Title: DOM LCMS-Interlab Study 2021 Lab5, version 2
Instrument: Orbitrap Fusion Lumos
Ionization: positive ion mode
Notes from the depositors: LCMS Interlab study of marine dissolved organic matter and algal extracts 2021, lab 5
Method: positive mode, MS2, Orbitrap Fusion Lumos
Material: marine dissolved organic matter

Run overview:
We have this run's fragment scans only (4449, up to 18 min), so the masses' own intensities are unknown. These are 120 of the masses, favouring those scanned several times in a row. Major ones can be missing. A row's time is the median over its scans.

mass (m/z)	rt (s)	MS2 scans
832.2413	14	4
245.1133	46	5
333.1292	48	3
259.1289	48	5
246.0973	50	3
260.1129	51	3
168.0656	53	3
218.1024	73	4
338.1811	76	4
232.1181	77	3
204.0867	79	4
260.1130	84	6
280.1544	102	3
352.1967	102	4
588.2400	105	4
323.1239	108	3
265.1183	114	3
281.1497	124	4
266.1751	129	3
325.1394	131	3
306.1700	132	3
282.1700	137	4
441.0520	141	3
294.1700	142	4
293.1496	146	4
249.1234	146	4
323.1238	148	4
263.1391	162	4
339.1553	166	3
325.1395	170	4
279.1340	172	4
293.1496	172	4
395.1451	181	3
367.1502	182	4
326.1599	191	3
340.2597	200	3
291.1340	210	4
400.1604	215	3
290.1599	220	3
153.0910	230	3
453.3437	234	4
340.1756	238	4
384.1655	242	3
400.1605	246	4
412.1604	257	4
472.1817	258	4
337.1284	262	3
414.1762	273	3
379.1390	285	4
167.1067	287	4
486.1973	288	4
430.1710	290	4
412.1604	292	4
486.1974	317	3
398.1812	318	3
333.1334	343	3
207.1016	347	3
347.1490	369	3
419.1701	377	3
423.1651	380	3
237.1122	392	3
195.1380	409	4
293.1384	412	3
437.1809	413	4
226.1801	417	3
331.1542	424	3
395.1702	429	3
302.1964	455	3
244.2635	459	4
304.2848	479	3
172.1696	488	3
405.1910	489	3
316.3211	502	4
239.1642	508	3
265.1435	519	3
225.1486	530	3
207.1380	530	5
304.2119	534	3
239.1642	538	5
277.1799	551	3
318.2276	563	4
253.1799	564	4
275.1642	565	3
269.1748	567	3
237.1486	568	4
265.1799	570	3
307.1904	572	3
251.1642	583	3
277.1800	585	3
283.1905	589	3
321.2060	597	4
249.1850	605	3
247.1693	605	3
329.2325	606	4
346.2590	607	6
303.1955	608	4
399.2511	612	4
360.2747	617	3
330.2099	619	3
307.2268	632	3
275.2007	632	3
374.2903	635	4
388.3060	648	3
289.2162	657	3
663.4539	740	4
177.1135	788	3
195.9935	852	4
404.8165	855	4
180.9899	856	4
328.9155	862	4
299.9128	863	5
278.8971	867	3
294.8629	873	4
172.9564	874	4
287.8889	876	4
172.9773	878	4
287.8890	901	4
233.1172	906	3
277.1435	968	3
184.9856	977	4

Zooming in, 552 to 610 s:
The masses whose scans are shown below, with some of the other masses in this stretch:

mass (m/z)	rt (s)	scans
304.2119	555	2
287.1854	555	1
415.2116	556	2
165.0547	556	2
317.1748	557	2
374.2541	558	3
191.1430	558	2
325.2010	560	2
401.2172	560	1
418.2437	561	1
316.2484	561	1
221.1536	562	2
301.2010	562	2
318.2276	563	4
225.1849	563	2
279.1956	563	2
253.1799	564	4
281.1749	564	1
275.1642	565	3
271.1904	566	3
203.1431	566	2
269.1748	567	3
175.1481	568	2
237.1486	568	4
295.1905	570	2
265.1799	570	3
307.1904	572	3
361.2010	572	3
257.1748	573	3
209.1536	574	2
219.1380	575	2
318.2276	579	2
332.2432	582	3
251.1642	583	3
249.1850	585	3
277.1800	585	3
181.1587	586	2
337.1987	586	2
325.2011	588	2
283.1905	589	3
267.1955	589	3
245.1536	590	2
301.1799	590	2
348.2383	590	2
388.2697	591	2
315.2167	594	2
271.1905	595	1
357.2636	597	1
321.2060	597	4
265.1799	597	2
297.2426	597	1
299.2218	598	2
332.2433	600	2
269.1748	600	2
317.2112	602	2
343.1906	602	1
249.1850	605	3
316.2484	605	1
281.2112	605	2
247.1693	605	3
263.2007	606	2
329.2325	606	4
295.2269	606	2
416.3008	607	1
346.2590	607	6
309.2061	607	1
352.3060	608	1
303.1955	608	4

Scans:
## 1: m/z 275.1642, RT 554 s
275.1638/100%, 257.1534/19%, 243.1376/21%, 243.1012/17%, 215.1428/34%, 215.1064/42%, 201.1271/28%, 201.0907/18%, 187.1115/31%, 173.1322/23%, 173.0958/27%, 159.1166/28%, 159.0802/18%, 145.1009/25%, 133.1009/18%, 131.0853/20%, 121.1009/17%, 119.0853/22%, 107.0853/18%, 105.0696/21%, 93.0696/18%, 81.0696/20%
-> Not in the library, but it fragments like parthenolide (C=C1C(=O)OC2C1CCC(C)=CCCC1(C)OC21) offset by +26.0157 = +C2H2. That gives C17H22O3 ([M+H]+). The link is tentative.
Peak assignments: m/z 81.0696 C6H9+ | m/z 93.0696 C7H9+ | m/z 105.0696 C8H9+ | m/z 107.0853 C8H11+ | m/z 119.0853 C9H11+ | m/z 121.1009 C9H13+ | m/z 131.0853 C10H11+ | m/z 133.1009 C10H13+ | m/z 145.1009 C11H13+ | m/z 159.0802 C11H11O+ | m/z 159.1166 C12H15+ | m/z 173.0958 C12H13O+ | m/z 173.1322 C13H17+ | m/z 187.1115 C13H15O+ loss of C4H8O2 | m/z 201.0907 C13H13O2+ loss of C4H10O | m/z 201.1271 C14H17O+ loss of C3H6O2 | m/z 215.1064 C14H15O2+ loss of C3H8O | m/z 215.1428 C15H19O+ loss of C2H4O2 | m/z 257.1534 C17H21O2+ loss of H2O | m/z 275.1638 C17H23O3+ (precursor)

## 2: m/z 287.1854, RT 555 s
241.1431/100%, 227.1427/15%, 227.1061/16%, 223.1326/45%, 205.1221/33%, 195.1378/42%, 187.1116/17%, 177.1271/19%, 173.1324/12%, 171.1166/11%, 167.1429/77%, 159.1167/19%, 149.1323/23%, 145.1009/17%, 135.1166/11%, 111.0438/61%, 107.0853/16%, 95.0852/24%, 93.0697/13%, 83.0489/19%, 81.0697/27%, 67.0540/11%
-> Likely formula C15H26O5 ([M+H]+, ion C15H27O5+).
Peak assignments: m/z 67.0540 C5H7+ | m/z 81.0697 C6H9+ | m/z 83.0489 C5H7O+ | m/z 93.0697 C7H9+ | m/z 95.0852 C7H11+ | m/z 107.0853 C8H11+ | m/z 111.0438 C6H7O2+ | m/z 135.1166 C10H15+ | m/z 145.1009 C11H13+ | m/z 149.1323 C11H17+ | m/z 159.1167 C12H15+ | m/z 167.1429 C11H19O+ | m/z 171.1166 C13H15+ | m/z 173.1324 C13H17+ | m/z 177.1271 C12H17O+ | m/z 187.1116 C13H15O+ | m/z 195.1378 C12H19O2+ loss of C3H8O3 | m/z 205.1221 C13H17O2+ | m/z 223.1326 C13H19O3+ | m/z 241.1431 C13H21O4+ loss of C2H6O

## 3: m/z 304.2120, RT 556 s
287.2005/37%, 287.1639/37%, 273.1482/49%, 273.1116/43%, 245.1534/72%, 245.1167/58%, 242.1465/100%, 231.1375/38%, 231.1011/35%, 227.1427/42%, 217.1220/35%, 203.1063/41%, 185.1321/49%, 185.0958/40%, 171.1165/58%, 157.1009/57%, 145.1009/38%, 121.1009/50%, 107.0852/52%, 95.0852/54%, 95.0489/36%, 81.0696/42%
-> Elutes with scan 2, and together they fit one molecule, C15H26O5, as [M+H]+ there and [M+NH4]+ here. So this ion is probably C15H30NO5+.
Peak assignments: m/z 81.0696 C6H9+ | m/z 95.0489 C6H7O+ | m/z 95.0852 C7H11+ | m/z 107.0852 C8H11+ | m/z 121.1009 C9H13+ | m/z 145.1009 C11H13+ | m/z 157.1009 C12H13+ | m/z 171.1165 C13H15+ | m/z 185.1321 C14H17+

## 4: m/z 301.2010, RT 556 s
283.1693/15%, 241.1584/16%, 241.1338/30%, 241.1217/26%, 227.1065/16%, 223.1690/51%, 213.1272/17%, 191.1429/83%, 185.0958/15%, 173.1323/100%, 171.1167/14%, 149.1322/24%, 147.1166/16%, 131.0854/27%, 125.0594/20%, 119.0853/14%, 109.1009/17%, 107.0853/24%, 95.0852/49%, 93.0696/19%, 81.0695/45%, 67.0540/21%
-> Likely formula C16H28O5 ([M+H]+, ion C16H29O5+).
Peak assignments: m/z 67.0540 C5H7+ | m/z 81.0695 C6H9+ | m/z 93.0696 C7H9+ | m/z 95.0852 C7H11+ | m/z 107.0853 C8H11+ | m/z 109.1009 C8H13+ | m/z 119.0853 C9H11+ | m/z 125.0594 C7H9O2+ | m/z 131.0854 C10H11+ | m/z 147.1166 C11H15+ | m/z 149.1322 C11H17+ | m/z 171.1167 C13H15+ | m/z 173.1323 C13H17+ | m/z 185.0958 C13H13O+ | m/z 191.1429 C13H19O+ | m/z 213.1272 C15H17O+ | m/z 223.1690 C14H23O2+ loss of C2H6O3

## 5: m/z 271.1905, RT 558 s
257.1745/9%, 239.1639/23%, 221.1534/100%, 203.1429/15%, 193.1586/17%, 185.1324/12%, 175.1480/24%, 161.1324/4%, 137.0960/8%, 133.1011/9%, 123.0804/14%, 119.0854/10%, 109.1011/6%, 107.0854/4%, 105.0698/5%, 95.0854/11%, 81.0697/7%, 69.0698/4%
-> A weak lead: FA 14:2;O2 methyl ester, C15H26O4, [M+H]+.
Peak assignments: m/z 69.0698 C5H9+ | m/z 81.0697 C6H9+ | m/z 95.0854 C7H11+ | m/z 105.0698 C8H9+ | m/z 107.0854 C8H11+ | m/z 109.1011 C8H13+ | m/z 119.0854 C9H11+ | m/z 123.0804 C8H11O+ | m/z 133.1011 C10H13+ | m/z 137.0960 C9H13O+ | m/z 161.1324 C12H17+ | m/z 175.1480 C13H19+ | m/z 185.1324 C14H17+ | m/z 193.1586 C13H21O+ loss of C2H6O3 | m/z 203.1429 C14H19O+ | m/z 221.1534 C14H21O2+ | m/z 239.1639 C14H23O3+ loss of CH4O | m/z 257.1745 C14H25O4+ loss of CH2

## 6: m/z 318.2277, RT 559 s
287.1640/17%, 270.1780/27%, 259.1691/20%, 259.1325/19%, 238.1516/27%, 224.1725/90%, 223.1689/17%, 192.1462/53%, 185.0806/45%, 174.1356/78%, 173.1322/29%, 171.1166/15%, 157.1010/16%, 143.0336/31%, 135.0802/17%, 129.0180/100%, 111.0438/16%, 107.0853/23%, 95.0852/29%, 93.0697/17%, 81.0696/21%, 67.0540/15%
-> Comes out with scan 4, and the two masses fit one molecule, C16H28O5, as [M+H]+ there and [M+NH4]+ here. The ion is then C16H32NO5+.

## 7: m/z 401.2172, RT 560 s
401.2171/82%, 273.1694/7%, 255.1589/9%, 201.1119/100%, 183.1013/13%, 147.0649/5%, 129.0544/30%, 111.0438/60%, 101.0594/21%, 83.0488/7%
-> Composition C20H33O8+; not identified further.
Peak assignments: m/z 83.0488 C5H7O+ | m/z 101.0594 C5H9O2+ | m/z 111.0438 C6H7O2+ | m/z 129.0544 C6H9O3+ | m/z 147.0649 C6H11O4+ | m/z 183.1013 C10H15O3+ | m/z 201.1119 C10H17O4+ | m/z 255.1589 C14H23O4+ | m/z 273.1694 C14H25O5+ | m/z 401.2171 C20H33O8+ (precursor)

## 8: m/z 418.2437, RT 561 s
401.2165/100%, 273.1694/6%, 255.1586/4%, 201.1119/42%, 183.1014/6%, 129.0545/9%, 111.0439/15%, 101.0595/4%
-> Likely (AA-BD)2 cylic, O=C1CCCCC(=O)OCCCCOC(=O)CCCCC(=O)OCCCCO1 (C20H32O8, [M+NH4]+).
Possible structures for C20H32O8 [M+NH4]+ (probability): (AA-BD)2 cylic, O=C1CCCCC(=O)OCCCCOC(=O)CCCCC(=O)OCCCCO1 70% | none of these 30%
Peak assignments: m/z 101.0595 C5H9O2+ | m/z 111.0439 C6H7O2+ | m/z 129.0545 C6H9O3+ | m/z 183.1014 C10H15O3+ | m/z 201.1119 C10H17O4+ | m/z 255.1586 C14H23O4+ | m/z 273.1694 C14H25O5+ | m/z 401.2165 C20H33O8+ loss of NH3

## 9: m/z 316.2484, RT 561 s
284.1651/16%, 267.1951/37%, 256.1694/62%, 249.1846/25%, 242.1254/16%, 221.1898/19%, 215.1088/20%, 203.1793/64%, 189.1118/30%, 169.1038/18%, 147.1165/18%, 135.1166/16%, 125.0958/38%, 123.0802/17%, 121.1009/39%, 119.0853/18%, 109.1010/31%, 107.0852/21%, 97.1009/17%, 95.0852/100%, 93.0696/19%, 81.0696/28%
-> Composition C17H34NO4+; not identified further.
Peak assignments: m/z 81.0696 C6H9+ | m/z 93.0696 C7H9+ | m/z 95.0852 C7H11+ | m/z 97.1009 C7H13+ | m/z 107.0852 C8H11+ | m/z 109.1010 C8H13+ | m/z 119.0853 C9H11+ | m/z 121.1009 C9H13+ | m/z 123.0802 C8H11O+ | m/z 125.0958 C8H13O+ | m/z 135.1166 C10H15+ | m/z 147.1165 C11H15+ | m/z 189.1118 C9H17O4+ | m/z 203.1793 C15H23+ | m/z 221.1898 C15H25O+ | m/z 249.1846 C16H25O2+ | m/z 267.1951 C16H27O3+

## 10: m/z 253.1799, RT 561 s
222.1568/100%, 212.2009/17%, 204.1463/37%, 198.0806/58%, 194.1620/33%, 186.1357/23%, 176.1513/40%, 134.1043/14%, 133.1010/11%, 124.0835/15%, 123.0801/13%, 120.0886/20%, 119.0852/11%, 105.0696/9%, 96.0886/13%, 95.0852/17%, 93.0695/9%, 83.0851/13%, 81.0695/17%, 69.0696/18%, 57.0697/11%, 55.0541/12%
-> Composition C15H25O3+; not identified further. This scan alone may not settle the call. Some main peaks are unassigned, so the spectrum may be mixed.

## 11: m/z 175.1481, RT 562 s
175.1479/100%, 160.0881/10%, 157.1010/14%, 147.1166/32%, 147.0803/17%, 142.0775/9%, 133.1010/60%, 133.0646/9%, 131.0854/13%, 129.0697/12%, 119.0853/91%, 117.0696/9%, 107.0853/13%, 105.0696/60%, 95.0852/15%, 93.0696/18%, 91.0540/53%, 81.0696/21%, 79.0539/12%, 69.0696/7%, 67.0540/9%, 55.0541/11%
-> Composition C13H19+; not identified further.
Peak assignments: m/z 55.0541 C4H7+ | m/z 67.0540 C5H7+ | m/z 69.0696 C5H9+ | m/z 79.0539 C6H7+ loss of C7H12 | m/z 81.0696 C6H9+ loss of C7H10 | m/z 91.0540 C7H7+ loss of C6H12 | m/z 93.0696 C7H9+ loss of C6H10 | m/z 95.0852 C7H11+ loss of C6H8 | m/z 105.0696 C8H9+ loss of C5H10 | m/z 107.0853 C8H11+ loss of C5H8 | m/z 117.0696 C9H9+ loss of C4H10 | m/z 119.0853 C9H11+ loss of C4H8 | m/z 131.0854 C10H11+ loss of C3H8 | m/z 133.1010 C10H13+ loss of C3H6 | m/z 147.1166 C11H15+ loss of C2H4 | m/z 175.1479 C13H19+ (precursor)

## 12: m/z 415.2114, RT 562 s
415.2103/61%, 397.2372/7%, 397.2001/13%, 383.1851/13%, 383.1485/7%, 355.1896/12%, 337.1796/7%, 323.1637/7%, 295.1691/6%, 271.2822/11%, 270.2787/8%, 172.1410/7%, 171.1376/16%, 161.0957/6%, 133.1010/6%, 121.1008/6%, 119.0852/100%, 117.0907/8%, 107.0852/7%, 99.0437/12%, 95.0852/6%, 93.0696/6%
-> Composition C24H31O6+; not identified further.
Peak assignments: m/z 93.0696 C7H9+ | m/z 95.0852 C7H11+ | m/z 99.0437 C5H7O2+ | m/z 107.0852 C8H11+ | m/z 117.0907 C6H13O2+ | m/z 119.0852 C9H11+ | m/z 121.1008 C9H13+ | m/z 133.1010 C10H13+ | m/z 161.0957 C11H13O+ | m/z 171.1376 C10H19O2+ | m/z 295.1691 C20H23O2+ | m/z 323.1637 C21H23O3+ loss of C3H8O3 | m/z 337.1796 C22H25O3+ loss of C2H6O3 | m/z 355.1896 C22H27O4+ loss of C2H4O2 | m/z 383.1851 C23H27O5+ loss of CH4O | m/z 397.2001 C24H29O5+ loss of H2O | m/z 415.2103 C24H31O6+ (precursor)

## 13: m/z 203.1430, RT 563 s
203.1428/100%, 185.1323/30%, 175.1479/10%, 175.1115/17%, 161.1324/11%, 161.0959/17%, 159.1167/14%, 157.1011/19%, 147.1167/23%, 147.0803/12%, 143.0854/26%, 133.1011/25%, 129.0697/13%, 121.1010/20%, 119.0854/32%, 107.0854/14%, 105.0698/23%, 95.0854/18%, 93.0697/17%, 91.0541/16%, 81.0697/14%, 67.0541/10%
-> Composition C14H19O+; not identified further.
Peak assignments: m/z 67.0541 C5H7+ | m/z 81.0697 C6H9+ | m/z 91.0541 C7H7+ | m/z 93.0697 C7H9+ | m/z 95.0854 C7H11+ | m/z 105.0698 C8H9+ loss of C6H10O | m/z 107.0854 C8H11+ loss of C6H8O | m/z 119.0854 C9H11+ loss of C5H8O | m/z 121.1010 C9H13+ loss of C5H6O | m/z 129.0697 C10H9+ loss of C4H10O | m/z 133.1011 C10H13+ loss of C4H6O | m/z 143.0854 C11H11+ loss of C3H8O | m/z 147.0803 C10H11O+ loss of C4H8 | m/z 147.1167 C11H15+ loss of C3H4O | m/z 157.1011 C12H13+ loss of C2H6O | m/z 159.1167 C12H15+ loss of C2H4O | m/z 161.0959 C11H13O+ loss of C3H6 | m/z 161.1324 C12H17+ loss of C2H2O | m/z 175.1115 C12H15O+ loss of C2H4 | m/z 175.1479 C13H19+ loss of CO | m/z 185.1323 C14H17+ loss of H2O | m/z 203.1428 C14H19O+ (precursor)

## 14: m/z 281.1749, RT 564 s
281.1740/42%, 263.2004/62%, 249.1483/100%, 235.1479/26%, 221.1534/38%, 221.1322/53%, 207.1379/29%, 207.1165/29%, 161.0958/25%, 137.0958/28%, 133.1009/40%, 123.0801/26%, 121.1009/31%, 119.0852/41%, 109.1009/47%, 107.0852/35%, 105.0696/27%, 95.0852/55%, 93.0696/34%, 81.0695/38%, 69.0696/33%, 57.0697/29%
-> Composition C16H25O4+; not identified further.
Peak assignments: m/z 57.0697 C4H9+ | m/z 69.0696 C5H9+ | m/z 81.0695 C6H9+ | m/z 93.0696 C7H9+ | m/z 95.0852 C7H11+ | m/z 105.0696 C8H9+ | m/z 107.0852 C8H11+ | m/z 109.1009 C8H13+ | m/z 119.0852 C9H11+ | m/z 121.1009 C9H13+ | m/z 123.0801 C8H11O+ | m/z 133.1009 C10H13+ | m/z 137.0958 C9H13O+ | m/z 161.0958 C11H13O+ | m/z 207.1379 C13H19O2+ loss of C3H6O2 | m/z 221.1534 C14H21O2+ loss of C2H4O2 | m/z 249.1483 C15H21O3+ loss of CH4O | m/z 281.1740 C16H25O4+ (precursor)

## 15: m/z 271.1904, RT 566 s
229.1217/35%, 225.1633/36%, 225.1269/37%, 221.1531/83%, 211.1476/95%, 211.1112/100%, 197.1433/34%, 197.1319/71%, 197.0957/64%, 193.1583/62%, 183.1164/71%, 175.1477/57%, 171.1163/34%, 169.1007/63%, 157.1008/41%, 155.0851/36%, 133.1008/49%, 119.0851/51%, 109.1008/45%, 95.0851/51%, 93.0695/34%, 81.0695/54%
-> Likely formula C15H26O4 ([M+H]+, ion C15H27O4+). This scan alone may not settle the call.
Peak assignments: m/z 81.0695 C6H9+ | m/z 93.0695 C7H9+ | m/z 95.0851 C7H11+ | m/z 109.1008 C8H13+ | m/z 119.0851 C9H11+ | m/z 133.1008 C10H13+ | m/z 155.0851 C12H11+ | m/z 157.1008 C12H13+ | m/z 169.1007 C13H13+ | m/z 171.1163 C13H15+ | m/z 175.1477 C13H19+ | m/z 183.1164 C14H15+ | m/z 193.1583 C13H21O+ loss of C2H6O3 | m/z 221.1531 C14H21O2+

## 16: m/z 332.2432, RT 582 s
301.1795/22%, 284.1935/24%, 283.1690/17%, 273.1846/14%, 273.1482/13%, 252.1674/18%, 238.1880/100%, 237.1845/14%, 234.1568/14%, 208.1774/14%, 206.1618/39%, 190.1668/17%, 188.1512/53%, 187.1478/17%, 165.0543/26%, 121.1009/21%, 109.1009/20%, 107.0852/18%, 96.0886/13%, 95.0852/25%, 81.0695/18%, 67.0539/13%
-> Likely formula C17H30O5 ([M+NH4]+, ion C17H34NO5+). Some main peaks are unassigned, so the spectrum may be mixed.

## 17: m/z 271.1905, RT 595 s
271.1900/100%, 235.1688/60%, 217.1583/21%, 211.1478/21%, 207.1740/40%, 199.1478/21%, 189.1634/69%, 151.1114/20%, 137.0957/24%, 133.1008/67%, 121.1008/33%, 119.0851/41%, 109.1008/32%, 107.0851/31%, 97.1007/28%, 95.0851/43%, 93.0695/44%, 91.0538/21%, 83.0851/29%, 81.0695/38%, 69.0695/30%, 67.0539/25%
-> Likely formula C15H26O4 ([M+H]+, ion C15H27O4+). Likely class: Fatty Acyls.
Peak assignments: m/z 67.0539 C5H7+ | m/z 69.0695 C5H9+ | m/z 81.0695 C6H9+ | m/z 83.0851 C6H11+ | m/z 91.0538 C7H7+ | m/z 93.0695 C7H9+ | m/z 95.0851 C7H11+ | m/z 97.1007 C7H13+ | m/z 107.0851 C8H11+ | m/z 109.1008 C8H13+ | m/z 119.0851 C9H11+ | m/z 121.1008 C9H13+ | m/z 133.1008 C10H13+ | m/z 137.0957 C9H13O+ | m/z 151.1114 C10H15O+ | m/z 189.1634 C14H21+ | m/z 199.1478 C15H19+ | m/z 207.1740 C14H23O+ loss of CH2O2 + H2O | m/z 217.1583 C15H21O+ loss of 3 H2O | m/z 235.1688 C15H23O2+ loss of 2 H2O | m/z 271.1900 C15H27O4+ (precursor)

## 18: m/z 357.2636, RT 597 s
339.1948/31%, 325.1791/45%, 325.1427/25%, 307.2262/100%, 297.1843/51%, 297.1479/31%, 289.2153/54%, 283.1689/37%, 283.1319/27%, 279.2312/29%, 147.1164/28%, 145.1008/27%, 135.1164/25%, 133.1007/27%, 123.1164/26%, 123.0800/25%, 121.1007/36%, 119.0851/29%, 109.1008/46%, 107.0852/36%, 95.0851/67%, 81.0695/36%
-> Composition C20H37O5+; not identified further.
Possible structures for C20H36O5 [M+H]+ (probability): Lagochilin, CC1CCC2C(C)(CO)C(O)CCC2(C)C12CCC(CO)(CCO)O2 13% | none of these 87%
Peak assignments: m/z 81.0695 C6H9+ | m/z 95.0851 C7H11+ | m/z 107.0852 C8H11+ | m/z 109.1008 C8H13+ | m/z 119.0851 C9H11+ | m/z 121.1007 C9H13+ | m/z 123.0800 C8H11O+ | m/z 123.1164 C9H15+ | m/z 133.1007 C10H13+ | m/z 135.1164 C10H15+ | m/z 145.1008 C11H13+ | m/z 147.1164 C11H15+ | m/z 279.2312 C18H31O2+ loss of C2H6O3 | m/z 289.2153 C19H29O2+ | m/z 307.2262 C19H31O3+

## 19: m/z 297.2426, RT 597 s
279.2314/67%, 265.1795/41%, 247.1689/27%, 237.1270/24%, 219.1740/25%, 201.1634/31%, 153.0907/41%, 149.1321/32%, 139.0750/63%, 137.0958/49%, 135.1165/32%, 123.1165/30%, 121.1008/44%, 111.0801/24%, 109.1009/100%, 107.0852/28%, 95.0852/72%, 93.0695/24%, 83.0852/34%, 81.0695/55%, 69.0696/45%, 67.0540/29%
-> Composition C18H33O3+; not identified further.
Peak assignments: m/z 67.0540 C5H7+ | m/z 69.0696 C5H9+ | m/z 81.0695 C6H9+ | m/z 83.0852 C6H11+ | m/z 93.0695 C7H9+ | m/z 95.0852 C7H11+ | m/z 107.0852 C8H11+ | m/z 109.1009 C8H13+ | m/z 111.0801 C7H11O+ | m/z 121.1008 C9H13+ | m/z 123.1165 C9H15+ | m/z 135.1165 C10H15+ | m/z 137.0958 C9H13O+ | m/z 139.0750 C8H11O2+ | m/z 149.1321 C11H17+ | m/z 153.0907 C9H13O2+ | m/z 201.1634 C15H21+ | m/z 219.1740 C15H23O+ | m/z 279.2314 C18H31O2+ loss of H2O

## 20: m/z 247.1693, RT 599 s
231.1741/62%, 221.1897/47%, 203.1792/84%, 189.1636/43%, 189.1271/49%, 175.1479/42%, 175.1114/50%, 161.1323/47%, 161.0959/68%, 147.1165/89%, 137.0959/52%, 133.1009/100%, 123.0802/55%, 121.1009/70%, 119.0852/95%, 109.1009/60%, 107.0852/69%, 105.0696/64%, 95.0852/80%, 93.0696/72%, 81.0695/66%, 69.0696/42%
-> Composition C16H23O2+; not identified further.
Peak assignments: m/z 69.0696 C5H9+ | m/z 81.0695 C6H9+ | m/z 93.0696 C7H9+ | m/z 95.0852 C7H11+ | m/z 105.0696 C8H9+ | m/z 107.0852 C8H11+ | m/z 109.1009 C8H13+ | m/z 119.0852 C9H11+ | m/z 121.1009 C9H13+ | m/z 123.0802 C8H11O+ | m/z 133.1009 C10H13+ | m/z 137.0959 C9H13O+ | m/z 147.1165 C11H15+ | m/z 161.0959 C11H13O+ loss of C5H10O | m/z 161.1323 C12H17+ loss of C4H6O2 | m/z 175.1114 C12H15O+ loss of C4H8O | m/z 175.1479 C13H19+ loss of C3H4O2 | m/z 189.1271 C13H17O+ loss of C3H6O | m/z 189.1636 C14H21+ loss of C2H2O2 | m/z 203.1792 C15H23+ loss of CO2

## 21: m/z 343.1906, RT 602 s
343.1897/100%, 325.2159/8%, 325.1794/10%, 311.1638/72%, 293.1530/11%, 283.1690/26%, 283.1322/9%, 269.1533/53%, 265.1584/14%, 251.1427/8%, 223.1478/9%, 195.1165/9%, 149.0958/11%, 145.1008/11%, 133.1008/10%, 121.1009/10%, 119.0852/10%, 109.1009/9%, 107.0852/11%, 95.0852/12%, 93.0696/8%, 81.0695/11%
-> Composition C21H27O4+; not identified further.
Peak assignments: m/z 81.0695 C6H9+ | m/z 93.0696 C7H9+ | m/z 95.0852 C7H11+ | m/z 107.0852 C8H11+ | m/z 109.1009 C8H13+ | m/z 119.0852 C9H11+ | m/z 121.1009 C9H13+ | m/z 133.1008 C10H13+ | m/z 145.1008 C11H13+ | m/z 149.0958 C10H13O+ | m/z 195.1165 C15H15+ | m/z 223.1478 C17H19+ | m/z 251.1427 C18H19O+ loss of C3H8O3 | m/z 265.1584 C19H21O+ loss of C2H6O3 | m/z 269.1533 C18H21O2+ loss of C3H6O2 | m/z 283.1322 C18H19O3+ loss of C3H8O | m/z 283.1690 C19H23O2+ loss of C2H4O2 | m/z 293.1530 C20H21O2+ | m/z 311.1638 C20H23O3+ loss of CH4O | m/z 325.1794 C21H25O3+ loss of H2O | m/z 343.1897 C21H27O4+ (precursor)

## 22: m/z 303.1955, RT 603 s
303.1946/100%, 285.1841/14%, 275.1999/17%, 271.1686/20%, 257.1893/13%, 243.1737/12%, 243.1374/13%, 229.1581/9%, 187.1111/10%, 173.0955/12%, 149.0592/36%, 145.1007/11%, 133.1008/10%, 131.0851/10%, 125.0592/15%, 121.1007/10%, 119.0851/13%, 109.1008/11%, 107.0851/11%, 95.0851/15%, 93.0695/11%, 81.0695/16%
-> Composition C19H27O3+; not identified further.
Peak assignments: m/z 81.0695 C6H9+ | m/z 93.0695 C7H9+ | m/z 95.0851 C7H11+ | m/z 107.0851 C8H11+ | m/z 109.1008 C8H13+ | m/z 119.0851 C9H11+ | m/z 121.1007 C9H13+ | m/z 125.0592 C7H9O2+ | m/z 131.0851 C10H11+ | m/z 133.1008 C10H13+ | m/z 145.1007 C11H13+ | m/z 149.0592 C9H9O2+ | m/z 173.0955 C12H13O+ | m/z 187.1111 C13H15O+ | m/z 229.1581 C16H21O+ loss of C3H6O2 | m/z 243.1374 C16H19O2+ loss of C3H8O | m/z 243.1737 C17H23O+ loss of C2H4O2 | m/z 257.1893 C18H25O+ loss of CH2O2 | m/z 271.1686 C18H23O2+ loss of CH4O | m/z 275.1999 C18H27O2+ loss of CO | m/z 285.1841 C19H25O2+ loss of H2O | m/z 303.1946 C19H27O3+ (precursor)

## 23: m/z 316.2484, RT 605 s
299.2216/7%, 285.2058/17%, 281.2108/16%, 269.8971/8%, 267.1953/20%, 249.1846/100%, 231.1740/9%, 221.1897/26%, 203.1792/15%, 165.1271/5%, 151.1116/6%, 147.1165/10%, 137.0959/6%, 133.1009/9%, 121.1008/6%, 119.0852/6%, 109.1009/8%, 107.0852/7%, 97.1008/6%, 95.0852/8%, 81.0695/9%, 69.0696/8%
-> Composition C17H34NO4+; not identified further.
Peak assignments: m/z 69.0696 C5H9+ | m/z 81.0695 C6H9+ | m/z 95.0852 C7H11+ | m/z 97.1008 C7H13+ | m/z 107.0852 C8H11+ | m/z 109.1009 C8H13+ | m/z 119.0852 C9H11+ | m/z 121.1008 C9H13+ | m/z 133.1009 C10H13+ | m/z 137.0959 C9H13O+ | m/z 147.1165 C11H15+ | m/z 151.1116 C10H15O+ | m/z 165.1271 C11H17O+ | m/z 203.1792 C15H23+ | m/z 221.1897 C15H25O+ | m/z 231.1740 C16H23O+ | m/z 249.1846 C16H25O2+ | m/z 267.1953 C16H27O3+ | m/z 281.2108 C17H29O3+ loss of H2O + NH3 | m/z 285.2058 C16H29O4+ loss of CH5N | m/z 299.2216 C17H31O4+ loss of NH3

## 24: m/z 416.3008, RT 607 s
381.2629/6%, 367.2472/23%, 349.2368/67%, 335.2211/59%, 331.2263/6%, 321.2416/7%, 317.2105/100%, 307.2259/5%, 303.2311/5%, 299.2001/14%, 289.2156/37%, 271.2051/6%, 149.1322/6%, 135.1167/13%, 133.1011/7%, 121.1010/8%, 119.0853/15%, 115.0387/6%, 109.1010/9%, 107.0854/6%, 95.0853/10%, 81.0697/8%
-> Likely formula C22H38O6 ([M+NH4]+, ion C22H42NO6+).
Peak assignments: m/z 81.0697 C6H9+ | m/z 95.0853 C7H11+ | m/z 107.0854 C8H11+ | m/z 109.1010 C8H13+ | m/z 115.0387 C5H7O3+ | m/z 119.0853 C9H11+ | m/z 121.1010 C9H13+ | m/z 133.1011 C10H13+ | m/z 135.1167 C10H15+ | m/z 149.1322 C11H17+ | m/z 271.2051 C19H27O+ | m/z 289.2156 C19H29O2+ | m/z 299.2001 C20H27O2+ | m/z 303.2311 C20H31O2+ | m/z 307.2259 C19H31O3+ | m/z 317.2105 C20H29O3+ | m/z 321.2416 C20H33O3+ | m/z 331.2263 C21H31O3+ | m/z 335.2211 C20H31O4+ | m/z 349.2368 C21H33O4+ | m/z 367.2472 C21H35O5+ | m/z 381.2629 C22H37O5+ loss of H2O + NH3

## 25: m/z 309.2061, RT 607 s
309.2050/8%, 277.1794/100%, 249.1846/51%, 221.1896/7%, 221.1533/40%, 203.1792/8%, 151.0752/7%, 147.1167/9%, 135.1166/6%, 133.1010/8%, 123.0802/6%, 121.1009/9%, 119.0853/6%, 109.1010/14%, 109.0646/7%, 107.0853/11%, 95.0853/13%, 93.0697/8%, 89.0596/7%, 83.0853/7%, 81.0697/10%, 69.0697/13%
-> Composition C18H29O4+; not identified further.
Peak assignments: m/z 69.0697 C5H9+ | m/z 81.0697 C6H9+ | m/z 83.0853 C6H11+ | m/z 93.0697 C7H9+ | m/z 95.0853 C7H11+ | m/z 107.0853 C8H11+ | m/z 109.0646 C7H9O+ | m/z 109.1010 C8H13+ | m/z 119.0853 C9H11+ | m/z 121.1009 C9H13+ | m/z 123.0802 C8H11O+ | m/z 133.1010 C10H13+ | m/z 135.1166 C10H15+ | m/z 147.1167 C11H15+ | m/z 151.0752 C9H11O2+ | m/z 203.1792 C15H23+ | m/z 221.1533 C14H21O2+ loss of C4H8O2 | m/z 221.1896 C15H25O+ loss of C3H4O3 | m/z 249.1846 C16H25O2+ loss of C2H4O2 | m/z 277.1794 C17H25O3+ loss of CH4O | m/z 309.2050 C18H29O4+ (precursor)

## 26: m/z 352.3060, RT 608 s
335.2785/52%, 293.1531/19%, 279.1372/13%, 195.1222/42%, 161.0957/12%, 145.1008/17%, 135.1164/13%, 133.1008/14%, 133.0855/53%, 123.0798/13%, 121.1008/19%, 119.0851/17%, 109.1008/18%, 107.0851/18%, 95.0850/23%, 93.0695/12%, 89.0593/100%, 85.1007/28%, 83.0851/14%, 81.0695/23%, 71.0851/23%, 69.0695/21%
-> Likely formula C18H38O5 ([M+NH4]+, ion C18H42NO5+). Likely class: Organooxygen compounds.
Possible structures for C18H38O5 [M+NH4]+ (probability): 2-[2-[2-(2-decoxyethoxy)ethoxy]ethoxy]ethanol, CCCCCCCCCCOCCOCCOCCOCCO 19% | none of these 81%
Peak assignments: m/z 69.0695 C5H9+ | m/z 71.0851 C5H11+ | m/z 81.0695 C6H9+ | m/z 83.0851 C6H11+ | m/z 85.1007 C6H13+ | m/z 93.0695 C7H9+ | m/z 95.0850 C7H11+ | m/z 107.0851 C8H11+ | m/z 109.1008 C8H13+ | m/z 119.0851 C9H11+ | m/z 121.1008 C9H13+ | m/z 123.0798 C8H11O+ | m/z 133.1008 C10H13+ | m/z 135.1164 C10H15+ | m/z 145.1008 C11H13+ | m/z 195.1222 C8H19O5+ | m/z 335.2785 C18H39O5+ loss of NH3

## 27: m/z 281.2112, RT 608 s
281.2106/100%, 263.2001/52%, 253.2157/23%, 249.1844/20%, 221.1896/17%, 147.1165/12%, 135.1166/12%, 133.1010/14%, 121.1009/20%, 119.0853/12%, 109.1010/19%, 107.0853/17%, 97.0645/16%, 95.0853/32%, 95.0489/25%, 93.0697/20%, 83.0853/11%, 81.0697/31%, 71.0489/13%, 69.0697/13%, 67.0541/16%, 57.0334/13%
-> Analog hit: FA 18:3;O | [M+H]+ | delta -14.0157 | -CH2. Formula C17H28O3, [M+H]+. The link is tentative.
Peak assignments: m/z 57.0334 C3H5O+ | m/z 67.0541 C5H7+ | m/z 69.0697 C5H9+ | m/z 71.0489 C4H7O+ | m/z 81.0697 C6H9+ | m/z 83.0853 C6H11+ | m/z 93.0697 C7H9+ | m/z 95.0489 C6H7O+ | m/z 95.0853 C7H11+ | m/z 97.0645 C6H9O+ | m/z 107.0853 C8H11+ | m/z 109.1010 C8H13+ | m/z 119.0853 C9H11+ | m/z 121.1009 C9H13+ | m/z 133.1010 C10H13+ | m/z 135.1166 C10H15+ | m/z 147.1165 C11H15+ | m/z 263.2001 C17H27O2+ loss of H2O | m/z 281.2106 C17H29O3+ (precursor)

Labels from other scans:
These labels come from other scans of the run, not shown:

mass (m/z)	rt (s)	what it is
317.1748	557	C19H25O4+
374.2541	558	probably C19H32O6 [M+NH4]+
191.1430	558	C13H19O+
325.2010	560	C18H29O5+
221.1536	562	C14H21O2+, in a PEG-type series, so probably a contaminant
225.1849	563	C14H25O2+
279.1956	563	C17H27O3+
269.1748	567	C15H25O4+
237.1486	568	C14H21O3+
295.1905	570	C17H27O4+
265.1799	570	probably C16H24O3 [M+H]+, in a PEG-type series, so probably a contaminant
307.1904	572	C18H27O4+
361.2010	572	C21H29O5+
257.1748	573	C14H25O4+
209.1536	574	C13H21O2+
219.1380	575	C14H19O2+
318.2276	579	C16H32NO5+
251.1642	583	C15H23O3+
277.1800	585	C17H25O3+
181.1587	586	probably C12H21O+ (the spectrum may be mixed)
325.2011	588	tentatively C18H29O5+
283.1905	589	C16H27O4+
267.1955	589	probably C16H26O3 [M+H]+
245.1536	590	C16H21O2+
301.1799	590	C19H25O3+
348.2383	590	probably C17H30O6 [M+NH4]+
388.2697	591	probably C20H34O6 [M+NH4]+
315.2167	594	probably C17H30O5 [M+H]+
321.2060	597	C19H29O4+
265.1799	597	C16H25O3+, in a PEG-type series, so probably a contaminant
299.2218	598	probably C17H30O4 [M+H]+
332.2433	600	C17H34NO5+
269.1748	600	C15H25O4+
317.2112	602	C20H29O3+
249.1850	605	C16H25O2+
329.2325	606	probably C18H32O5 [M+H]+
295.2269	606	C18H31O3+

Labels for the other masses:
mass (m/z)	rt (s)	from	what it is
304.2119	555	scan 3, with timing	probably [M+NH4]+ of the molecule that gives 287.1854 (C15H26O5)
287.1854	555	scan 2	probably C15H26O5 [M+H]+
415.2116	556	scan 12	C24H31O6+
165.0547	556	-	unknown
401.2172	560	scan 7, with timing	probably [M+H]+ of the molecule that gives 418.2437 (likely (AA-BD)2 cylic), usually a lab contaminant
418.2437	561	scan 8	likely (AA-BD)2 cylic, C20H32O8 [M+NH4]+, usually a lab contaminant
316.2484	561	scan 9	C17H34NO4+
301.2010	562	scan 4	probably C16H28O5 [M+H]+
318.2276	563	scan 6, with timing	probably [M+NH4]+ of the molecule that gives 301.2010 (C16H28O5)
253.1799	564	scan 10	probably C15H25O3+ (the spectrum may be mixed)
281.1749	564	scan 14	C16H25O4+
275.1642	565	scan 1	probably C17H22O3 [M+H]+
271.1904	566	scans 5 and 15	tentatively FA 14:2;O2 methyl ester, C15H26O4 [M+H]+
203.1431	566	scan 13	C14H19O+
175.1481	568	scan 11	C13H19+
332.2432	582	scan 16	probably C17H30O5 [M+NH4]+ (the spectrum may be mixed)
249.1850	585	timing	probably [M+H-H2O]+ of the molecule that gives 267.1955 (C16H26O3)
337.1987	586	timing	probably [M+Na]+ of the molecule that gives 332.2432 (C17H30O5)
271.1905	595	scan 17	probably C15H26O4 [M+H]+
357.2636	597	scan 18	C20H37O5+
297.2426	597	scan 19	C18H33O3+
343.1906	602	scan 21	C21H27O4+
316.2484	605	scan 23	C17H34NO4+
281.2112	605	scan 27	probably C17H28O3 [M+H]+
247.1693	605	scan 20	C16H23O2+
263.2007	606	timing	probably [M+H-H2O]+ of the molecule that gives 281.2112 (C17H28O3)
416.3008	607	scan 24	probably C22H38O6 [M+NH4]+
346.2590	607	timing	probably [M+NH4]+ of the molecule that gives 329.2325 (C18H32O5)
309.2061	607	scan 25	C18H29O4+, in a PEG-type series, so probably a contaminant
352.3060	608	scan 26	probably C18H38O5 [M+NH4]+
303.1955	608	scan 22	C19H27O3+

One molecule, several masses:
- At 555 s, 2 masses probably come from one molecule, C15H26O5: 287.1854 [M+H]+ and 304.2119 [M+NH4]+.
- At 561 s, 2 masses probably come from one molecule, likely (AA-BD)2 cylic (C20H32O8), usually a lab contaminant: 418.2437 [M+NH4]+ and 401.2172 [M+H]+.
- At 562 s, 2 masses probably come from one molecule, C16H28O5: 301.2010 [M+H]+ and 318.2276 [M+NH4]+.
- At 582 s, 2 masses probably come from one molecule, C17H30O5: 332.2432 [M+NH4]+ and 337.1987 [M+Na]+.
- At 589 s, 2 masses probably come from one molecule, C16H26O3: 267.1955 [M+H]+ and 249.1850 [M+H-H2O]+.
- At 605 s, 2 masses probably come from one molecule, C17H28O3: 281.2112 [M+H]+ and 263.2007 [M+H-H2O]+.
- At 606 s, 2 masses probably come from one molecule, C18H32O5: 329.2325 [M+H]+ and 346.2590 [M+NH4]+.